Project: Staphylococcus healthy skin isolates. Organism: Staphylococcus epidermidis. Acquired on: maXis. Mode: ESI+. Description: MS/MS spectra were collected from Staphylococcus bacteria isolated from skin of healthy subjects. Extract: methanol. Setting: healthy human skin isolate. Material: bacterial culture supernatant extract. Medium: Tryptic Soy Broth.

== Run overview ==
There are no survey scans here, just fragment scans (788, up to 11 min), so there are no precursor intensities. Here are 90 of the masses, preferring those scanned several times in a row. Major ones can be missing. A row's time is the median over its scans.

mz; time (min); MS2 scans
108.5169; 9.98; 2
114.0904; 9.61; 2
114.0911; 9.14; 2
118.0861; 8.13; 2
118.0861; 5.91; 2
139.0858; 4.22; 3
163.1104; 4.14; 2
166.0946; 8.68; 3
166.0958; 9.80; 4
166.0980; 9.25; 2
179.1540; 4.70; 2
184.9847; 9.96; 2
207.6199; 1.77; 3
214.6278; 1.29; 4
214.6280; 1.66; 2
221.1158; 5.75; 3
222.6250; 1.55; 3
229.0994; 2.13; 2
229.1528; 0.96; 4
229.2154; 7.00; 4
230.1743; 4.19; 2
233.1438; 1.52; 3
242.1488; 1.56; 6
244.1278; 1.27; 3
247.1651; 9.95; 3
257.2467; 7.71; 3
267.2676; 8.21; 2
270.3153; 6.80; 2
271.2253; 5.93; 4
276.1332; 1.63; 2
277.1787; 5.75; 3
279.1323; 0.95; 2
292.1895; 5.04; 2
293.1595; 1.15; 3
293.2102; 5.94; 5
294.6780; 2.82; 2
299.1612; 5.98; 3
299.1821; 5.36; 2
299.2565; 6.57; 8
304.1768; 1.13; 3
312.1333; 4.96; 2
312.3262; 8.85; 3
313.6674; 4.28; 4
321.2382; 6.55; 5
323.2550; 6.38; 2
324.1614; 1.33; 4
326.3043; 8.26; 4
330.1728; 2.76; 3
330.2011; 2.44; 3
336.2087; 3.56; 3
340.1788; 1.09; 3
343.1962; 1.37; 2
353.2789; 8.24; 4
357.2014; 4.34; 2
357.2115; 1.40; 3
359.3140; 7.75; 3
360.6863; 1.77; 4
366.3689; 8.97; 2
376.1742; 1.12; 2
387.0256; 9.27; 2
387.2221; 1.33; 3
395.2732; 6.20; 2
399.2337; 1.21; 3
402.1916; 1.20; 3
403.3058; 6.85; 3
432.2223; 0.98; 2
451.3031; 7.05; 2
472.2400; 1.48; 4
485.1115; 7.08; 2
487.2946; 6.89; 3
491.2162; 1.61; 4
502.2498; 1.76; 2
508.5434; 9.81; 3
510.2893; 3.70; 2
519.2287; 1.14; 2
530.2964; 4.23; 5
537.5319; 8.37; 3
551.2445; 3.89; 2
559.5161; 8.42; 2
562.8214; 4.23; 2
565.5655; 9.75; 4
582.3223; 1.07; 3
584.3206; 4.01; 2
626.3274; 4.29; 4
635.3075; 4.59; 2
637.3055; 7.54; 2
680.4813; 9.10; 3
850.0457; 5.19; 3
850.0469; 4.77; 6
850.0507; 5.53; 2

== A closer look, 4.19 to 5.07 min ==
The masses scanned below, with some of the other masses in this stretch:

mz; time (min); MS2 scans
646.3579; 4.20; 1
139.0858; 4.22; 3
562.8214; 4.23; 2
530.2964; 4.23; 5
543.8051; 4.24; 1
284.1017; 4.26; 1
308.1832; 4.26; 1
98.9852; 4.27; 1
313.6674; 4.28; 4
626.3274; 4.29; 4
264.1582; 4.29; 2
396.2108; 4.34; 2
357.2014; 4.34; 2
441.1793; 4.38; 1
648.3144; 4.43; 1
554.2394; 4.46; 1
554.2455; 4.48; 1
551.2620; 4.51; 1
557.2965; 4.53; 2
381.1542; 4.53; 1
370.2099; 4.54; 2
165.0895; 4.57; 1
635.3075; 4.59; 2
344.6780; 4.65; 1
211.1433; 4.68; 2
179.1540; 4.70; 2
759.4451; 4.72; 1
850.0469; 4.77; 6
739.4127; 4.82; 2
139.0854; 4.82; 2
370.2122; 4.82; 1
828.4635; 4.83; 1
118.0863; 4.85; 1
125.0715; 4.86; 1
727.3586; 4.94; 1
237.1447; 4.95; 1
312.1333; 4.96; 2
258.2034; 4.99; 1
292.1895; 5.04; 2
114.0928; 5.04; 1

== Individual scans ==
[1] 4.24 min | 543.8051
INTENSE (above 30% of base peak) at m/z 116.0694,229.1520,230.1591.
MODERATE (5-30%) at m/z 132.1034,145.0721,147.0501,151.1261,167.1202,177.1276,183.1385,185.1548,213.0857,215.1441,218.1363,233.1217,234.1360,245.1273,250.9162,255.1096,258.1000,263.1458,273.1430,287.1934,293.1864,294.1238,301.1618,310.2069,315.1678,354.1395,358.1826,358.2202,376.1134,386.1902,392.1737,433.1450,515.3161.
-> Small ions: 132.1034 C6H14NO2+, 116.0694 C5H10NO2+.

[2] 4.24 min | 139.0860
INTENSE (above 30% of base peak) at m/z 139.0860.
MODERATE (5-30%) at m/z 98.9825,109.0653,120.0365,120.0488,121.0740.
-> Ion formula probably C7H11N2O+.

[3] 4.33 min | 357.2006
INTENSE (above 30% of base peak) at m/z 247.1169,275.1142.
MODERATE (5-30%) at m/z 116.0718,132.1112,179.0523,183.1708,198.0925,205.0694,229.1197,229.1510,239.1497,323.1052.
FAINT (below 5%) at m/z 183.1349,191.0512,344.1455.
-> Small ions: 132.1112 C5H14N3O+, 116.0718 C5H10NO2+.

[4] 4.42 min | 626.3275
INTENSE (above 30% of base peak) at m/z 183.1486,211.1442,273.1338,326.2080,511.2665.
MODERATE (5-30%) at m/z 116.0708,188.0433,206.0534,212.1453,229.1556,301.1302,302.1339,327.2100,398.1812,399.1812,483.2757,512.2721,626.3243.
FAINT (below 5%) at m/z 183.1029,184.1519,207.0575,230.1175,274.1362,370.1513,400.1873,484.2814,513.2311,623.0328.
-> Likely formula C31H43N7O7 ([M+H]+, ion C31H44N7O7+). (p = 0.73).
Annotated peaks:
  116.0708 = C5H10NO2+
  183.1486 = C10H19N2O+
  211.1442 = C11H19N2O2+
  229.1556 = C11H21N2O3+
  626.3243 = C31H44N7O7+ (precursor)

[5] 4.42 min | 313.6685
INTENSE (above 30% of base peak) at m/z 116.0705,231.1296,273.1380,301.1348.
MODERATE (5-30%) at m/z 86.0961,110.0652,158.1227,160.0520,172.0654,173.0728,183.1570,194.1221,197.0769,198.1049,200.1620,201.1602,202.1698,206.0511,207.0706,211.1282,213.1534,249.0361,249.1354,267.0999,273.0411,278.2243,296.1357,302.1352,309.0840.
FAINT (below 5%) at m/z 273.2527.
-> Small ions: 86.0961 C5H12N+. Often a marker: 86.0961 (leucine or isoleucine immonium); isomers are possible.

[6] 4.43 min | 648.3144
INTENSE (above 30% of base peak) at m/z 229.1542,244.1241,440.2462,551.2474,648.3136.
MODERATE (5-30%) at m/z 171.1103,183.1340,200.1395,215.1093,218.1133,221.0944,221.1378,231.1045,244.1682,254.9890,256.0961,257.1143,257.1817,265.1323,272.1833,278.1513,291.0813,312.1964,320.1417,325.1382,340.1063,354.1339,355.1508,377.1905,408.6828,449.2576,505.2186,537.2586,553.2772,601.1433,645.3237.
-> Ion formula probably C31H43N7NaO7+. This ion alone may not settle the call. (p = 0.74).
Annotated peaks:
  171.1103 = C6H16N2NaO2+
  257.1817 = C11H26N2NaO3+
  648.3136 = C31H43N7NaO7+ (precursor)

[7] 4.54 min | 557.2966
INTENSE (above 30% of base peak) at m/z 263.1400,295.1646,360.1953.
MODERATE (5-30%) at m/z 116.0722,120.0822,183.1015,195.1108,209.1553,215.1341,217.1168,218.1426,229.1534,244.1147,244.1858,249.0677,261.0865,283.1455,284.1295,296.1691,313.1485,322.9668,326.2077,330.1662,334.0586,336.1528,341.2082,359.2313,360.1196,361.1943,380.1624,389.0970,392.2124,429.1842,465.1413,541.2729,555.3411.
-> Likely formula C29H40N4O7 ([M+H]+, ion C29H41N4O7+). This scan alone may not settle the call. (p = 0.74).
Annotated peaks:
  116.0722 = C5H10NO2+
  120.0822 = C8H10N+
  183.1015 = C10H15O3+
  209.1553 = C13H21O2+
  217.1168 = C9H17N2O4+
  229.1534 = C11H21N2O3+
  261.0865 = C13H13N2O4+
  284.1295 = C17H18NO3+
  295.1646 = C15H23N2O4+
  313.1485 = C13H21N4O5+
  336.1528 = C16H22N3O5+
  360.1196 = C17H18N3O6+ (C12H23NO lost)
  392.2124 = C27H26N3+
  429.1842 = C26H25N2O4+

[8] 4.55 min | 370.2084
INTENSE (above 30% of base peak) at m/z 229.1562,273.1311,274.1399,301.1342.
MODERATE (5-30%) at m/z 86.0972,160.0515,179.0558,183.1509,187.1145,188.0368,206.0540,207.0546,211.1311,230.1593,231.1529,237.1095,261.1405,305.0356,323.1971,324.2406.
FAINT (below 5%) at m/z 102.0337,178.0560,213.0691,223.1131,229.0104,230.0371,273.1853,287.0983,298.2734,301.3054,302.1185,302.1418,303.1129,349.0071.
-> Small ions: 86.0972 C5H12N+.

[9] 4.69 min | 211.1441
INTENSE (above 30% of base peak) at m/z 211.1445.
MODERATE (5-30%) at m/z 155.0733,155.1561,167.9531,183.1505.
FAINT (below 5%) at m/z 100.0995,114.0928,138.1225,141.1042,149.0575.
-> [M+H]+ of C11H18N2O2; a weak lead is Cyclo(proline-leucine), CC(C)CC1NC(=O)C2CCCN2C1=O or something close to it.

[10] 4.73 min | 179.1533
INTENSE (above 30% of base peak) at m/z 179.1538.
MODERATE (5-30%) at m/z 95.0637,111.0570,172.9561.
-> Ion formula probably C11H19N2+. This scan alone may not settle the call.

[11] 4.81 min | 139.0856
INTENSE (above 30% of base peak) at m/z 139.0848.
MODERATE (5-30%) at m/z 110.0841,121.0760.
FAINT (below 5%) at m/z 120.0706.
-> Likely formula C7H10N2O ([M+H]+, ion C7H11N2O+). (p = 0.90).
Chance of each structure for C7H10N2O [M+H]+:
  0.14 1-hydroxy-4,6-dimethylpyridin-2-imine, Cc1cc(C)n(O)c(=N)c1
  0.05 1-(1H-imidazol-2-yl)-2-methylprop-2-en-1-ol, C=C(C)C(O)c1ncc[nH]1
  0.05 6-methyl-6,7-dihydro-5H-pyrrolo[1,2-a]imidazol-7-ol, CC1Cn2ccnc2C1O
  0.76 not listed
Annotated peaks:
  121.0760 = C7H9N2+ (H2O lost)
  139.0848 = C7H11N2O+ (precursor)

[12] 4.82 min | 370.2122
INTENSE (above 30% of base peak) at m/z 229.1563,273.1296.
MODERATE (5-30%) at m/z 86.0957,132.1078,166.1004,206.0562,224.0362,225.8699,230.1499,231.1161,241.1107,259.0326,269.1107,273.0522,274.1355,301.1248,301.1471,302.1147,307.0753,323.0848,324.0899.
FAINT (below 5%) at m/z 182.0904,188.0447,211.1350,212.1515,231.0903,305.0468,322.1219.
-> Candidate ion formulas, none certain: C21H28N3O3+ 0.17. Small ions: 86.0957 C5H12N+. Often a marker: 86.0957 (leucine or isoleucine immonium); isomers are possible.

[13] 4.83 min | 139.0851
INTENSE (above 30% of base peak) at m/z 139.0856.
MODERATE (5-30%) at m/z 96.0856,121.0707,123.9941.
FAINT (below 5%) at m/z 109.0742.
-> Ion formula C7H11N2O+; adduct and structure open. This scan alone may not settle the call.

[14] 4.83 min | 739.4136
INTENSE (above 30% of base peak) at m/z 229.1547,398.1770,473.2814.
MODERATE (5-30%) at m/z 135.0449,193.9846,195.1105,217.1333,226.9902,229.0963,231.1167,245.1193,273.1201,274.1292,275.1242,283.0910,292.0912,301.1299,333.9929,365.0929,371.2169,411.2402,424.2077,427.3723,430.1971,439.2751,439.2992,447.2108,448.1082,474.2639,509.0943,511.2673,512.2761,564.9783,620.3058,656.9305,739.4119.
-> Likely formula C37H54N8O8 ([M+H]+, ion C37H55N8O8+). This scan alone may not settle the call. (p = 0.78).
Annotated peaks:
  135.0449 = C8H7O2+
  217.1333 = C13H17N2O+
  229.1547 = C11H21N2O3+
  620.3058 = C33H42N5O7+ (C4H13N3O lost)
  739.4119 = C37H55N8O8+ (precursor)

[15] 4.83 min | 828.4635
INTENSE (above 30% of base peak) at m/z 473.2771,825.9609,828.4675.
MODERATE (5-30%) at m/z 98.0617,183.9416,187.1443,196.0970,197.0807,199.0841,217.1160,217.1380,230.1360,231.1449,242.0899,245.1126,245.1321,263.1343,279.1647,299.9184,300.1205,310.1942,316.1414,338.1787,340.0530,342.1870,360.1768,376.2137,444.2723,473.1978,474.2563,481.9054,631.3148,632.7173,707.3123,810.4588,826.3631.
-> Precursor loses H2O to 810.4588. Small ions: 98.0617 C5H8NO+.

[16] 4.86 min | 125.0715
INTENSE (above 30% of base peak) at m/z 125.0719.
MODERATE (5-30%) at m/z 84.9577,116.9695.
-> Ion formula probably C6H9N2O+. Possibly formed in the source.

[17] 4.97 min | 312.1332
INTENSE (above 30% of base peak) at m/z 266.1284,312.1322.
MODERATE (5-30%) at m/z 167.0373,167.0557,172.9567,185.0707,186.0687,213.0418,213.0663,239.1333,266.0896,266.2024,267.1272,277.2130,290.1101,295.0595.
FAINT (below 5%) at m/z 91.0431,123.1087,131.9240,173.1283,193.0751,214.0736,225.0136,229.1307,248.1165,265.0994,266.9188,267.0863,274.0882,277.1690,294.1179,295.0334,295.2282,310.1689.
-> Likely formula C17H17N3O3 ([M+H]+, ion C17H18N3O3+). (p = 0.85).
Annotated peaks:
  185.0707 = C11H9N2O+ (C6H9NO2 lost)
  193.0751 = C13H9N2+ (C4H9NO3 lost)
  213.0663 = C12H9N2O2+ (C5H9NO lost)
  229.1307 = C14H17N2O+ (C3HNO2 lost)
  248.1165 = C16H14N3+ (CH2O2 + H2O lost)
  265.0994 = C16H13N2O2+ (CH5NO lost)
  266.0896 = C15H12N3O2+ (C2H6O lost)
  266.1284 = C16H16N3O+ (CH2O2 lost)
  312.1322 = C17H18N3O3+ (precursor)

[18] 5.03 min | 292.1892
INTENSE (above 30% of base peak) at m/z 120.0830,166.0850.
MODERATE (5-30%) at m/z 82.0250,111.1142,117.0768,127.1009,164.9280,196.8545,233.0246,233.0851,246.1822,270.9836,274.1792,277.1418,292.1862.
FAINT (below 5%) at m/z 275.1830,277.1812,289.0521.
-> Likely formula C17H25NO3 ([M+H]+, ion C17H26NO3+). This scan alone may not settle the call. (p = 0.87).
Chance of each structure for C17H25NO3 [M+H]+:
  0.23 Phe-C8:0, CCCCCCCC(=O)NC(Cc1ccccc1)C(=O)O
  0.05 CC(C)CCCCC(=O)NC(Cc1ccccc1)C(=O)O (in silico)
  0.03 CCC(C)CCCC(=O)NC(Cc1ccccc1)C(=O)O (in silico)
  0.69 not listed
Annotated peaks:
  166.0850 = C9H12NO2+ (C8H14O lost)
  246.1822 = C16H24NO+ (CH2O2 lost)
  274.1792 = C17H24NO2+ (H2O lost)

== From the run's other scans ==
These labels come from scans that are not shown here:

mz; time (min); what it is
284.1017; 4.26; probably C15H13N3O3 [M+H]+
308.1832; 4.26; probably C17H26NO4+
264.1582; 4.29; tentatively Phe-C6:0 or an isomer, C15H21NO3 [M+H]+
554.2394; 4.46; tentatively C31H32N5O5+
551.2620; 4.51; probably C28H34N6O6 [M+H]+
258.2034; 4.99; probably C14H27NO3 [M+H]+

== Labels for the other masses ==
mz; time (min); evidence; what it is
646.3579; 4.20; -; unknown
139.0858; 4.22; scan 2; tentatively C7H11N2O+
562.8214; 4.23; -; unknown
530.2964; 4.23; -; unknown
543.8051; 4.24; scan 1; unknown
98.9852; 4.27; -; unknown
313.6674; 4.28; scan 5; unknown
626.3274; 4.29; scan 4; probably C31H43N7O7 [M+H]+
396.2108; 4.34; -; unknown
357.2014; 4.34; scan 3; unknown
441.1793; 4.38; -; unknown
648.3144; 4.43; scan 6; tentatively C31H43N7NaO7+
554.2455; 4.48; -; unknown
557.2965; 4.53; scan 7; probably C29H40N4O7 [M+H]+
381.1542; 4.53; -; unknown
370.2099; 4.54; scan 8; unknown
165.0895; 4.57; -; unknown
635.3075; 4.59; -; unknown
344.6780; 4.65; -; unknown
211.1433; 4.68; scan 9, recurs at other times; tentatively Cyclo(proline-leucine) or an isomer, C11H18N2O2 [M+H]+ (perhaps background, or a peak's tail)
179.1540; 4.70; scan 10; tentatively C11H19N2+
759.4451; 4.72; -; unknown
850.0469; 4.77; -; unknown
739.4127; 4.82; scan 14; probably C37H54N8O8 [M+H]+
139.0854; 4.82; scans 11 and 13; probably C7H10N2O [M+H]+
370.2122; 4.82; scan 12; unknown
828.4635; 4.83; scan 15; unknown
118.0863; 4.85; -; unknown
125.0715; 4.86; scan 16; tentatively C6H9N2O+
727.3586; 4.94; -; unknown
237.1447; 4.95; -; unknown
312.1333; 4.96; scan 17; probably C17H17N3O3 [M+H]+
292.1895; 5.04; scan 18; probably C17H25NO3 [M+H]+
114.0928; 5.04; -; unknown